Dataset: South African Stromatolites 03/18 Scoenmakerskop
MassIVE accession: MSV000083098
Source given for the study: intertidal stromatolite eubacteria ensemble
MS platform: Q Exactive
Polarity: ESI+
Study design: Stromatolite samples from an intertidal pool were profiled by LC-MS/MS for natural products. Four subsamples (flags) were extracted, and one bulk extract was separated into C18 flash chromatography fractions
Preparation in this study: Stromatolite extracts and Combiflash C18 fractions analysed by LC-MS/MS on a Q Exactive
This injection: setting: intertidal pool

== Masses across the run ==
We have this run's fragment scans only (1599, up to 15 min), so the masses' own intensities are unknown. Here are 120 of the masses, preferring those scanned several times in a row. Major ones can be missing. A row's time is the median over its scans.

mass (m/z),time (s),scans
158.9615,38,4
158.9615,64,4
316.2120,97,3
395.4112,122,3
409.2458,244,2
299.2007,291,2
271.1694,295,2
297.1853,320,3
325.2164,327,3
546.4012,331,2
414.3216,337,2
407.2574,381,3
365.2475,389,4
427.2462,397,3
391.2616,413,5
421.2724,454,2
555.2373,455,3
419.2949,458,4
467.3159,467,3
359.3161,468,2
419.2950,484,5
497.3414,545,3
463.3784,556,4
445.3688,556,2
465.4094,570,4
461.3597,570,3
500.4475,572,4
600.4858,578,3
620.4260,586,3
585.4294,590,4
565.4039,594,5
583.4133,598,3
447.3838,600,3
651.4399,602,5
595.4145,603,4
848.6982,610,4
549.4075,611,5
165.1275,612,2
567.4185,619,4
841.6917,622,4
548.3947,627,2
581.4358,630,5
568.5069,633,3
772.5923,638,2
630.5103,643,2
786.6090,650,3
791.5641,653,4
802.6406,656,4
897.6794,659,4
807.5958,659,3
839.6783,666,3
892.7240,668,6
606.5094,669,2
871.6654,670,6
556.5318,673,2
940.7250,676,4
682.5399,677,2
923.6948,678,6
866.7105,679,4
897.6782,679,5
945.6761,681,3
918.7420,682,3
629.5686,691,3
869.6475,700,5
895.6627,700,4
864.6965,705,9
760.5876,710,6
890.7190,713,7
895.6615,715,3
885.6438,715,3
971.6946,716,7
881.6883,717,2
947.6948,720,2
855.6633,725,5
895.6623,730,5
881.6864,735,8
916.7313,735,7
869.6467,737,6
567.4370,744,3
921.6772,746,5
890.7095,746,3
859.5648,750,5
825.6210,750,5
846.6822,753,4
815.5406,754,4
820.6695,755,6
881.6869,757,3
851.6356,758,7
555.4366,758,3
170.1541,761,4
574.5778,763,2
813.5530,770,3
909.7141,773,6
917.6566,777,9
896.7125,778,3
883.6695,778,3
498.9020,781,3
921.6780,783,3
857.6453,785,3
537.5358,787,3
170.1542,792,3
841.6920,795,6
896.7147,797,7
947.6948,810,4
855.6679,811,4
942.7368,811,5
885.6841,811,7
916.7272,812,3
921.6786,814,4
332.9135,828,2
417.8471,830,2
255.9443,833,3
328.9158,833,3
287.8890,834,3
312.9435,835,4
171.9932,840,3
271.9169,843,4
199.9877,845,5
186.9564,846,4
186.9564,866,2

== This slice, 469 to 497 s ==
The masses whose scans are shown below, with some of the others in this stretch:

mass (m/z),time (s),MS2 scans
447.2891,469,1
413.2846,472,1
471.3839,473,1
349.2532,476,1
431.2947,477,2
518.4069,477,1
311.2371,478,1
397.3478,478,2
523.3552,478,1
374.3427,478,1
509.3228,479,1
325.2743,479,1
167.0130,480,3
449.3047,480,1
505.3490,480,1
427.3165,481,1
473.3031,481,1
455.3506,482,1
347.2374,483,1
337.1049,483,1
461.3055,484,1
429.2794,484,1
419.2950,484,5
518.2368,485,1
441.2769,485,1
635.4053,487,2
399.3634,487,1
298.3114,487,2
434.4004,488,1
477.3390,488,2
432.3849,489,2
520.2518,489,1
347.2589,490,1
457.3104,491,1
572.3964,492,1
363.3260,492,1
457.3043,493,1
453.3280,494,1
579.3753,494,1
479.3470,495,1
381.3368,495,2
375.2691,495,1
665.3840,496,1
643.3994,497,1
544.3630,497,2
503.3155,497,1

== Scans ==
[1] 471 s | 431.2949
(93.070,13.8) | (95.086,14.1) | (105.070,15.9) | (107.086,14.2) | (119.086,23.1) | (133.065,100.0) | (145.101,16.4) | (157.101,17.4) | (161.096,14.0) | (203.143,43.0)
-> C30H39O2+; most likely C30H38O2 as [M+H]+. No structure assigned.
Ranked candidates for C30H38O2 [M+H]+: CC(C=O)=CC=CC(C)=CC=CC=C(C)C=CC=C(C)C=CC1=C(C)C(=O)CCC1(C)C (in silico) (0.14); not listed (0.86)
Fragment ions: m/z 203.143 C14H19O+; m/z 161.096 C11H13O+; m/z 157.101 C12H13+; m/z 145.101 C11H13+; m/z 133.065 C9H9O+; m/z 119.086 C9H11+; m/z 107.086 C8H11+; m/z 105.070 C8H9+; m/z 95.086 C7H11+; m/z 93.070 C7H9+

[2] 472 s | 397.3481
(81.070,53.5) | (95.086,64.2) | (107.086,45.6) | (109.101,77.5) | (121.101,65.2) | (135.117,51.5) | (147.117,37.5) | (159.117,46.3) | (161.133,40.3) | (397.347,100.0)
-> The ion is C28H45O+.
Ranked candidates for C28H44O [M+H]+: ergosta-5,7,24(28)-trien-3beta-ol, C=C(CCC(C)C1CCC2C3=CC=C4CC(O)CCC4(C)C3CCC21C)C(C)C (0.08); Vitamin D2, C=C1CCC(O)CC1=CC=C1CCCC2(C)C1CCC2C(C)C=CC(C)C(C)C (0.05); not listed (0.87)
Fragment ions: m/z 397.347 precursor; m/z 161.133 C12H17+; m/z 159.117 C12H15+; m/z 147.117 C11H15+; m/z 135.117 C10H15+; m/z 109.101 C8H13+; m/z 107.086 C8H11+; m/z 95.086 C7H11+; m/z 81.070 C6H9+

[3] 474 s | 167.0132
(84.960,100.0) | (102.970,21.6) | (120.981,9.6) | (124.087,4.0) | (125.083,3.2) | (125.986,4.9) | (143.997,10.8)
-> Likely inorganic or metal-containing ion.

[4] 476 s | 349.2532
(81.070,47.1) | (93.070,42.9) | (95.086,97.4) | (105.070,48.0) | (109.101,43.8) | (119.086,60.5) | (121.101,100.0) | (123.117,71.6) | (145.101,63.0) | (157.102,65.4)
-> The ion is C25H33O+.
Fragment ions: m/z 157.102 C12H13+; m/z 145.101 C11H13+; m/z 123.117 C9H15+; m/z 119.086 C9H11+; m/z 109.101 C8H13+; m/z 105.070 C8H9+; m/z 95.086 C7H11+; m/z 93.070 C7H9+; m/z 81.070 C6H9+

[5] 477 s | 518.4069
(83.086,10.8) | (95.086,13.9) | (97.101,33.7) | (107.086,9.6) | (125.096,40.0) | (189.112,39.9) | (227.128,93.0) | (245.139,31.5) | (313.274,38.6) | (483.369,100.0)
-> Tentative composition C28H56NO7+.
Fragment ions: m/z 483.369 C28H51O6+; m/z 313.274 C19H37O3+; m/z 245.139 C12H21O5+; m/z 227.128 C12H19O4+; m/z 189.112 C9H17O4+; m/z 125.096 C8H13O+; m/z 107.086 C8H11+; m/z 97.101 C7H13+; m/z 95.086 C7H11+; m/z 83.086 C6H11+

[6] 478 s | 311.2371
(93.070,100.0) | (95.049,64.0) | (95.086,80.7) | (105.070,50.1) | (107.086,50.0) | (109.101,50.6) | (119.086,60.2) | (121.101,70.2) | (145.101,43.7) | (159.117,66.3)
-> The ion is C22H31O+.
Fragment ions: m/z 159.117 C12H15+; m/z 145.101 C11H13+; m/z 119.086 C9H11+; m/z 109.101 C8H13+; m/z 107.086 C8H11+; m/z 105.070 C8H9+; m/z 95.086 C7H11+; m/z 95.049 C6H7O+; m/z 93.070 C7H9+

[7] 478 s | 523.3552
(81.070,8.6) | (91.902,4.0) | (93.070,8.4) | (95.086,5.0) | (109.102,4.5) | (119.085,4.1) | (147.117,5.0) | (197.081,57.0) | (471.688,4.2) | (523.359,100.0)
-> Small ions: 147.117 C11H15+, 119.085 C9H11+, 109.102 C8H13+, 95.086 C7H11+, 93.070 C7H9+, 81.070 C6H9+. Formula candidates: C32H47N2O4+ 0.09. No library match.

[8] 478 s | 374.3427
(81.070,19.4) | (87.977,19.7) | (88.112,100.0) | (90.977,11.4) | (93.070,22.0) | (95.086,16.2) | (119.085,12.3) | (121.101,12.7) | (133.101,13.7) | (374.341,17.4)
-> C25H44NO+; most likely C25H43NO as [M+H]+. No structure assigned. Likely class: Fatty Acyls.
Ranked candidates for C25H43NO [M+H]+: CCCCC=CCC=CCC=CCC=CCCCCC(=O)NCCCCC (in silico) (0.17); not listed (0.83)
Fragment ions: m/z 374.341 precursor; m/z 133.101 C10H13+; m/z 119.085 C9H11+; m/z 95.086 C7H11+; m/z 93.070 C7H9+; m/z 88.112 C5H14N+; m/z 81.070 C6H9+

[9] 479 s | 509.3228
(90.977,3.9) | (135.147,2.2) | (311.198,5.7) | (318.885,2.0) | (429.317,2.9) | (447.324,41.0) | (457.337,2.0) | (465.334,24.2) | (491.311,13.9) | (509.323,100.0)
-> Neutral losses: H2O to 491.311, CO2 to 465.334. Formula: undetermined. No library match.

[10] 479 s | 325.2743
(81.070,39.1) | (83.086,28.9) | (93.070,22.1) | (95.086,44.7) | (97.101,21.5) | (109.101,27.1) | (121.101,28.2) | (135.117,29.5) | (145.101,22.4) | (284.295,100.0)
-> Tentative composition C20H37O3+.
Fragment ions: m/z 145.101 C11H13+; m/z 135.117 C10H15+; m/z 109.101 C8H13+; m/z 97.101 C7H13+; m/z 95.086 C7H11+; m/z 93.070 C7H9+; m/z 83.086 C6H11+; m/z 81.070 C6H9+

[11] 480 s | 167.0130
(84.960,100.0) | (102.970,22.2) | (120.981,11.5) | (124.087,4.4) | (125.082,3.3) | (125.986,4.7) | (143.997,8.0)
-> Likely inorganic or metal-containing ion.

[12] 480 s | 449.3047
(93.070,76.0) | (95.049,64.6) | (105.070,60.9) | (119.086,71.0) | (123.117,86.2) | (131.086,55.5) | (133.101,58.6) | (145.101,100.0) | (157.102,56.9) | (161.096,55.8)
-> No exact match. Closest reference: enoxolone, CC1(C(=O)O)CCC2(C)CCC3(C)C(=CC(=O)C4C5(C)CCC(O)C(C)(C)C5CCC43C)C2C1 ([M+H-H2O]+ 453.3363), shifted by -4.0313 (-H4). That gives C30H41O3+. The formula is firmer than the structure.
Fragment ions: m/z 161.096 C11H13O+; m/z 157.102 C12H13+; m/z 145.101 C11H13+; m/z 133.101 C10H13+; m/z 131.086 C10H11+; m/z 123.117 C9H15+; m/z 119.086 C9H11+; m/z 105.070 C8H9+; m/z 95.049 C6H7O+; m/z 93.070 C7H9+

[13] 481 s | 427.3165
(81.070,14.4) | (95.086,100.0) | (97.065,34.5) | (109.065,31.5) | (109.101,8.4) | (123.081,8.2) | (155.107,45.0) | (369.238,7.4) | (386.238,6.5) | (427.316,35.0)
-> Tentative composition C23H43N2O5+.
Fragment ions: m/z 427.316 precursor; m/z 369.238 C19H33N2O5+; m/z 155.107 C9H15O2+; m/z 123.081 C8H11O+; m/z 109.101 C8H13+; m/z 109.065 C7H9O+; m/z 97.065 C6H9O+; m/z 95.086 C7H11+; m/z 81.070 C6H9+

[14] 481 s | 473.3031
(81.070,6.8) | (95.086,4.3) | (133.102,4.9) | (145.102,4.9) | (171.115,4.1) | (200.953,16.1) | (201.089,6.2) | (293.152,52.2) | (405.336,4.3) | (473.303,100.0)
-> The ion is C30H42NaO3+. This ion alone may not settle the call.
Fragment ions: m/z 473.303 precursor; m/z 293.152 C18H22NaO2+; m/z 201.089 C11H14NaO2+; m/z 145.102 C11H13+; m/z 133.102 C10H13+; m/z 95.086 C7H11+; m/z 81.070 C6H9+

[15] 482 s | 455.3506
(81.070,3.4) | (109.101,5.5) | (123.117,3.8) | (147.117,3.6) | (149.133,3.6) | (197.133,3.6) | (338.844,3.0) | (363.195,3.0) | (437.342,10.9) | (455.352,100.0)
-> Formula candidates: C30H47O3+ 0.89. If C30H47O3+: assigned product ions: 437.342 C30H45O2+, 197.133 C15H17+, 149.133 C11H17+, 147.117 C11H15+, 123.117 C9H15+, 109.101 C8H13+, 81.070 C6H9+. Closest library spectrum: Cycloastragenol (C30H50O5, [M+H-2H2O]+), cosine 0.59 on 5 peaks; too weak to name it.

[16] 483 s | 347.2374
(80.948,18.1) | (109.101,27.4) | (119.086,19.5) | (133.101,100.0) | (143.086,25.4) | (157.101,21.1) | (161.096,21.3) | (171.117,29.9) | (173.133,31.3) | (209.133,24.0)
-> Tentative composition C25H31O+. This ion alone may not settle the call.
Fragment ions: m/z 209.133 C16H17+; m/z 173.133 C13H17+; m/z 171.117 C13H15+; m/z 161.096 C11H13O+; m/z 157.101 C12H13+; m/z 143.086 C11H11+; m/z 133.101 C10H13+; m/z 119.086 C9H11+; m/z 109.101 C8H13+

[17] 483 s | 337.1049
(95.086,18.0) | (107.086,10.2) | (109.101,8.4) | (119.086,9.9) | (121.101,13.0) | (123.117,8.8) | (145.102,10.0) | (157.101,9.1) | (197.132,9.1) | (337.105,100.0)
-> Tentative composition C18H18NaO5+. The call may need more than this one scan.
Fragment ions: m/z 337.105 precursor; m/z 197.132 C15H17+; m/z 157.101 C12H13+; m/z 145.102 C11H13+; m/z 119.086 C9H11+; m/z 109.101 C8H13+; m/z 107.086 C8H11+; m/z 95.086 C7H11+

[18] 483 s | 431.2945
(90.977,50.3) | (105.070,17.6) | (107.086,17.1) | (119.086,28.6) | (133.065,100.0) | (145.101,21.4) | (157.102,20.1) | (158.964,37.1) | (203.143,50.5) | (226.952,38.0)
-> C30H39O2+; most likely C30H38O2 as [M+H]+. No structure assigned.
Ranked candidates for C30H38O2 [M+H]+: CC(C=O)=CC=CC(C)=CC=CC=C(C)C=CC=C(C)C=CC1=C(C)C(=O)CCC1(C)C (in silico) (0.14); not listed (0.86)
Fragment ions: m/z 203.143 C14H19O+; m/z 157.102 C12H13+; m/z 145.101 C11H13+; m/z 133.065 C9H9O+; m/z 119.086 C9H11+; m/z 107.086 C8H11+; m/z 105.070 C8H9+

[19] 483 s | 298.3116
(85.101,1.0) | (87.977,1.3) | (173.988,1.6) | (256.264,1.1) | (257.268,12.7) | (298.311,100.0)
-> Tentative composition C19H40NO+.

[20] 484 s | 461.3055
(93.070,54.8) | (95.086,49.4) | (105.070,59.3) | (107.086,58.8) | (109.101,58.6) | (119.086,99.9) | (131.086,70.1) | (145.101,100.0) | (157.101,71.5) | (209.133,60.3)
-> Tentative composition C31H41O3+.
Fragment ions: m/z 209.133 C16H17+; m/z 157.101 C12H13+; m/z 145.101 C11H13+; m/z 131.086 C10H11+; m/z 119.086 C9H11+; m/z 109.101 C8H13+; m/z 107.086 C8H11+; m/z 105.070 C8H9+; m/z 95.086 C7H11+; m/z 93.070 C7H9+

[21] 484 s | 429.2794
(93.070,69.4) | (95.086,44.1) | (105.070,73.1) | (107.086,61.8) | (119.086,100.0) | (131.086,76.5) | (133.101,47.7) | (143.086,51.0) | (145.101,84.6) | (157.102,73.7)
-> Formula candidates: C30H37O2+ 0.86. If C30H37O2+: assigned product ions: 157.102 C12H13+, 145.101 C11H13+, 143.086 C11H11+, 133.101 C10H13+, 131.086 C10H11+, 119.086 C9H11+, 107.086 C8H11+, 105.070 C8H9+, 95.086 C7H11+, 93.070 C7H9+. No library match.

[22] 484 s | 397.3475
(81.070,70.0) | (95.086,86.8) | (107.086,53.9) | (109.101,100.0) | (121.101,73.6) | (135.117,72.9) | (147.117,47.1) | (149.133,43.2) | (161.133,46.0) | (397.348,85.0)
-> The ion is C28H45O+.
Ranked candidates for C28H44O [M+H]+: ergosta-5,7,24(28)-trien-3beta-ol, C=C(CCC(C)C1CCC2C3=CC=C4CC(O)CCC4(C)C3CCC21C)C(C)C (0.08); Vitamin D2, C=C1CCC(O)CC1=CC=C1CCCC2(C)C1CCC2C(C)C=CC(C)C(C)C (0.05); not listed (0.87)
Fragment ions: m/z 397.348 precursor; m/z 161.133 C12H17+; m/z 149.133 C11H17+; m/z 147.117 C11H15+; m/z 135.117 C10H15+; m/z 109.101 C8H13+; m/z 107.086 C8H11+; m/z 95.086 C7H11+; m/z 81.070 C6H9+

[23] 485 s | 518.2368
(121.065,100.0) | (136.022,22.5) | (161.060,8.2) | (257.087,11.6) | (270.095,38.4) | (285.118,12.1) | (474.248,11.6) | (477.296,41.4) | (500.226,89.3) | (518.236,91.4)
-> Neutral losses: H2O to 500.226, CO2 to 474.248. Small ions: 121.065 C8H9O+. Formula: undetermined. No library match.

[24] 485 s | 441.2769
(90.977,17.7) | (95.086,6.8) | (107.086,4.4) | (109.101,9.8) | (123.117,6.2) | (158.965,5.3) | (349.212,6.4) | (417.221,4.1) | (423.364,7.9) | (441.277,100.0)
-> The ion is C29H38NaO2+. This ion alone may not settle the call.

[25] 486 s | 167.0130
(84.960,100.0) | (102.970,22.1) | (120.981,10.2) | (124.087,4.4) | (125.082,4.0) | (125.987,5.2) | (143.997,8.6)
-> Likely inorganic or metal-containing ion.

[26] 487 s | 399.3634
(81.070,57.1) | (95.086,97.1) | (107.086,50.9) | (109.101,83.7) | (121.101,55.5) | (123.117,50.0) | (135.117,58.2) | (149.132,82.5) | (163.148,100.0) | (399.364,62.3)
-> C28H47O+; most likely C28H46O as [M+H]+. No structure assigned.
Fragment ions: m/z 399.364 precursor; m/z 163.148 C12H19+; m/z 149.132 C11H17+; m/z 135.117 C10H15+; m/z 123.117 C9H15+; m/z 109.101 C8H13+; m/z 107.086 C8H11+; m/z 95.086 C7H11+; m/z 81.070 C6H9+

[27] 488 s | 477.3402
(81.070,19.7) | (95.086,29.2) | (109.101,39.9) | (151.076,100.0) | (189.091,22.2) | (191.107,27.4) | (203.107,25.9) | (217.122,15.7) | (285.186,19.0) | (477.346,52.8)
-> Small ions: 109.101 C8H13+, 95.086 C7H11+, 81.070 C6H9+. Formula candidates: C29H49O3S+ 0.50. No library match.

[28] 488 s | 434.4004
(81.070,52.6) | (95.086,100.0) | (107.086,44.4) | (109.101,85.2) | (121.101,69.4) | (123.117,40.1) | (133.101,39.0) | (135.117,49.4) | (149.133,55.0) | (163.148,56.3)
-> Tentative composition C28H52NO2+.
Fragment ions: m/z 163.148 C12H19+; m/z 149.133 C11H17+; m/z 135.117 C10H15+; m/z 133.101 C10H13+; m/z 123.117 C9H15+; m/z 109.101 C8H13+; m/z 107.086 C8H11+; m/z 95.086 C7H11+; m/z 81.070 C6H9+

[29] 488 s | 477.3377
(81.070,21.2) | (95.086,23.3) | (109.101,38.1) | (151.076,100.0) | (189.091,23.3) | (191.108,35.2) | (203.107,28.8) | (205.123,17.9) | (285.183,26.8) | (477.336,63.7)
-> Tentative composition C32H45O3+.
Fragment ions: m/z 477.336 precursor; m/z 205.123 C13H17O2+; m/z 203.107 C13H15O2+; m/z 191.108 C12H15O2+; m/z 189.091 C12H13O2+; m/z 151.076 C9H11O2+; m/z 109.101 C8H13+; m/z 95.086 C7H11+; m/z 81.070 C6H9+

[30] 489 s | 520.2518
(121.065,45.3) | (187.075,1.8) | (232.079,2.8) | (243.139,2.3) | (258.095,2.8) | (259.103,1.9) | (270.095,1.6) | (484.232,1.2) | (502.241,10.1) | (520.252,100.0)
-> Neutral losses: H2O to 502.241. Formula candidates: C25H39NNaO9+ 0.65; C31H38NO4S+ 0.28. The first would be C25H39NO9 as [M+Na]+. If C25H39NNaO9+: peaks explained: 502.241 C25H37NNaO8+, 259.103 C8H19O9+, 258.095 C9H17NNaO6+, 243.139 C16H19O2+, 232.079 C7H15NNaO6+, 121.065 C8H9O+. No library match.

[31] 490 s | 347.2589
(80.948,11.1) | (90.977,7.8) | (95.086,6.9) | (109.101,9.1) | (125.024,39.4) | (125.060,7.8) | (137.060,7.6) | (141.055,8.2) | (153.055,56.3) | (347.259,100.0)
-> Tentative composition C22H35O3+.
Fragment ions: m/z 347.259 precursor; m/z 153.055 C8H9O3+; m/z 141.055 C7H9O3+; m/z 137.060 C8H9O2+; m/z 125.060 C7H9O2+; m/z 125.024 C6H5O3+; m/z 109.101 C8H13+; m/z 95.086 C7H11+

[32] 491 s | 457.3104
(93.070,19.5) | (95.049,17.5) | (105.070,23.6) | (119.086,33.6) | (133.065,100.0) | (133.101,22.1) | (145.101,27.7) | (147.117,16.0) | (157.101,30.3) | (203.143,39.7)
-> C32H41O2+; most likely C32H40O2 as [M+H]+. No structure assigned. Likely class: Prenol lipids.
Ranked candidates for C32H40O2 [M+H]+: CC(C=CC=C(C)C=CC=O)=CC=CC=C(C)C=CC=C(C)C=CC1=C(C)C(=O)CCC1(C)C (in silico) (0.21); not listed (0.79)
Fragment ions: m/z 203.143 C14H19O+; m/z 157.101 C12H13+; m/z 147.117 C11H15+; m/z 145.101 C11H13+; m/z 133.101 C10H13+; m/z 133.065 C9H9O+; m/z 119.086 C9H11+; m/z 105.070 C8H9+; m/z 95.049 C6H7O+; m/z 93.070 C7H9+

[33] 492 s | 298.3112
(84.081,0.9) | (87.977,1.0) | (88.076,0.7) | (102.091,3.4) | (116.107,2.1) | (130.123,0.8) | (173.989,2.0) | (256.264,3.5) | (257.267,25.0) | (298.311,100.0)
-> C19H40NO+; most likely C19H39NO as [M+H]+. No structure assigned.

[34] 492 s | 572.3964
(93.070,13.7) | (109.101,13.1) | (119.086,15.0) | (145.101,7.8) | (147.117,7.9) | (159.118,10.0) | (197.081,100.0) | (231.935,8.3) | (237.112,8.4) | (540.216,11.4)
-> Small ions: 147.117 C11H15+, 119.086 C9H11+, 109.101 C8H13+, 93.070 C7H9+. Formula candidates: C34H54NO6+ 0.14. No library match.

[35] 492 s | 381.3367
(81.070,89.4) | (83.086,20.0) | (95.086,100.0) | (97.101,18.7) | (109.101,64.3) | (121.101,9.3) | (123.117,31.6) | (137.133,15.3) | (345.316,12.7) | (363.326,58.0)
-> Tentatively the lipid FA 24:1;O2 (C24H46O4, [M+H-H2O]+).
Fragment ions: m/z 363.326 C24H43O2+; m/z 345.316 C24H41O+; m/z 137.133 C10H17+; m/z 123.117 C9H15+; m/z 109.101 C8H13+; m/z 97.101 C7H13+; m/z 95.086 C7H11+; m/z 83.086 C6H11+; m/z 81.070 C6H9+

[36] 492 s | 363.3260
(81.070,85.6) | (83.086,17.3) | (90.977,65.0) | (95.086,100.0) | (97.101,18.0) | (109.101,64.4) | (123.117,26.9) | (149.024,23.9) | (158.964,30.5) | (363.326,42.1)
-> Appears at about the same time as scan 35, and together they fit one molecule, C24H46O4, as [M+H-H2O]+ there and [M+H-2H2O]+ here. The ion is then C24H43O2+.
Fragment ions: m/z 363.326 precursor; m/z 123.117 C9H15+; m/z 109.101 C8H13+; m/z 97.101 C7H13+; m/z 95.086 C7H11+; m/z 83.086 C6H11+; m/z 81.070 C6H9+

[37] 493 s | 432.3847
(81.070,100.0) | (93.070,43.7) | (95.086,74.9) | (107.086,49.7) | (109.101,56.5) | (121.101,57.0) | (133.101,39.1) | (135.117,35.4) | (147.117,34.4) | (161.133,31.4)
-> The ion is C28H50NO2+.
Fragment ions: m/z 161.133 C12H17+; m/z 147.117 C11H15+; m/z 135.117 C10H15+; m/z 133.101 C10H13+; m/z 109.101 C8H13+; m/z 107.086 C8H11+; m/z 95.086 C7H11+; m/z 93.070 C7H9+; m/z 81.070 C6H9+

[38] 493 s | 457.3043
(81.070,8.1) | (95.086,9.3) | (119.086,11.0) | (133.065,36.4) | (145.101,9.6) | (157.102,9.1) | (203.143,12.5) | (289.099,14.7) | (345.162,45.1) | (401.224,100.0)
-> Small ions: 157.102 C12H13+, 145.101 C11H13+, 119.086 C9H11+, 95.086 C7H11+, 81.070 C6H9+. Formula: undetermined. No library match.

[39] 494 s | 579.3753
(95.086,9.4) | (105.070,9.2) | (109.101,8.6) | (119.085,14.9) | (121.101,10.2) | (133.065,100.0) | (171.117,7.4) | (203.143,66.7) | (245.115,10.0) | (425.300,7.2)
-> Small ions: 171.117 C13H15+, 119.085 C9H11+, 109.101 C8H13+, 105.070 C8H9+, 95.086 C7H11+. Formula: undetermined. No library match.

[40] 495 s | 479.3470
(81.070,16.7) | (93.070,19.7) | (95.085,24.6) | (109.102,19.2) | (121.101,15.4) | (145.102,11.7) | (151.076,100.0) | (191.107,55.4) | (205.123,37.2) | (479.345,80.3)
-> Small ions: 151.076 C9H11O2+, 145.102 C11H13+, 109.102 C8H13+, 95.085 C7H11+, 93.070 C7H9+, 81.070 C6H9+. Formula candidates: C27H47N2O5+ 0.25. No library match.

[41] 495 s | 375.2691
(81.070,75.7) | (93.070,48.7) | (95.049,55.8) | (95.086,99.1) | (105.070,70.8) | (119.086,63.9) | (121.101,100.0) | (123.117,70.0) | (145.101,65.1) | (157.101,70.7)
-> Tentative composition C27H35O+.
Ranked candidates: 3-hydroxy-10'-apo-alpha-carotenal, CC(C=CC=O)=CC=CC=C(C)C=CC=C(C)C=CC1C(C)=CC(O)CC1(C)C as [M+H-H2O]+ (0.13); CC(C=CC=O)=CC=CC=C(C)C=CC=C(C)C=CC1C(C)=CC=CC1(C)C as [M+H]+ (in silico) (0.09); not listed (0.78)
Fragment ions: m/z 157.101 C12H13+; m/z 145.101 C11H13+; m/z 123.117 C9H15+; m/z 119.086 C9H11+; m/z 105.070 C8H9+; m/z 95.086 C7H11+; m/z 95.049 C6H7O+; m/z 93.070 C7H9+; m/z 81.070 C6H9+

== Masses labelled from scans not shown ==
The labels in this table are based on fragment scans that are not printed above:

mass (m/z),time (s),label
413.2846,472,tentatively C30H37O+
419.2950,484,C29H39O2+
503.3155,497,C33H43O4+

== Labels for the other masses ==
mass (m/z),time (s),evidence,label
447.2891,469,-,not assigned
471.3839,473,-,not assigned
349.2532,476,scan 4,C25H33O+
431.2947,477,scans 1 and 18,probably C30H38O2 [M+H]+
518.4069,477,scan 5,tentatively C28H56NO7+
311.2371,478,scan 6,C22H31O+
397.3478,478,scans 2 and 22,C28H45O+
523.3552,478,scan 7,not assigned
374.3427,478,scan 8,probably C25H43NO [M+H]+
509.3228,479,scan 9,not assigned
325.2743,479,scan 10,tentatively C20H37O3+
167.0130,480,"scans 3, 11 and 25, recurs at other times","probably an inorganic or metal-containing ion (perhaps background, or a peak's tail)"
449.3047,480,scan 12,C30H41O3+
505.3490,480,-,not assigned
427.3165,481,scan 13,tentatively C23H43N2O5+
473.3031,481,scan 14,probably C30H42NaO3+
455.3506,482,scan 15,not assigned
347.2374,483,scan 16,tentatively C25H31O+
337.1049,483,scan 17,tentatively C18H18NaO5+
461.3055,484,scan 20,tentatively C31H41O3+
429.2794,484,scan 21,not assigned
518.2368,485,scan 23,not assigned
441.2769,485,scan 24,probably C29H38NaO2+
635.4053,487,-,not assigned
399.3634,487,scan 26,probably C28H46O [M+H]+
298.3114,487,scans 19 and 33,probably C19H39NO [M+H]+
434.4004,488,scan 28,tentatively C28H52NO2+
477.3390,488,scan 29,tentatively C32H45O3+
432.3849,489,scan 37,C28H50NO2+
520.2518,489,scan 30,not assigned
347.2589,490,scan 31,tentatively C22H35O3+
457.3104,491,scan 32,probably C32H40O2 [M+H]+
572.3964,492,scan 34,not assigned
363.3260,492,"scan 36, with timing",probably [M+H-2H2O]+ of the molecule that gives 381.3368 (tentatively FA 24:1;O2)
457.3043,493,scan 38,not assigned
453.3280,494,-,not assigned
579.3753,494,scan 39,not assigned
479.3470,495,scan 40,not assigned
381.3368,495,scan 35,"tentatively FA 24:1;O2, C24H46O4 [M+H-H2O]+"
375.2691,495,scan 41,tentatively C27H35O+
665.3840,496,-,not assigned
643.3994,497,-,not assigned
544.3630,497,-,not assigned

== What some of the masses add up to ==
- At 495 s, 2 masses probably come from one molecule, tentatively FA 24:1;O2 (C24H46O4): 381.3368 [M+H-H2O]+ and 363.3260 [M+H-2H2O]+.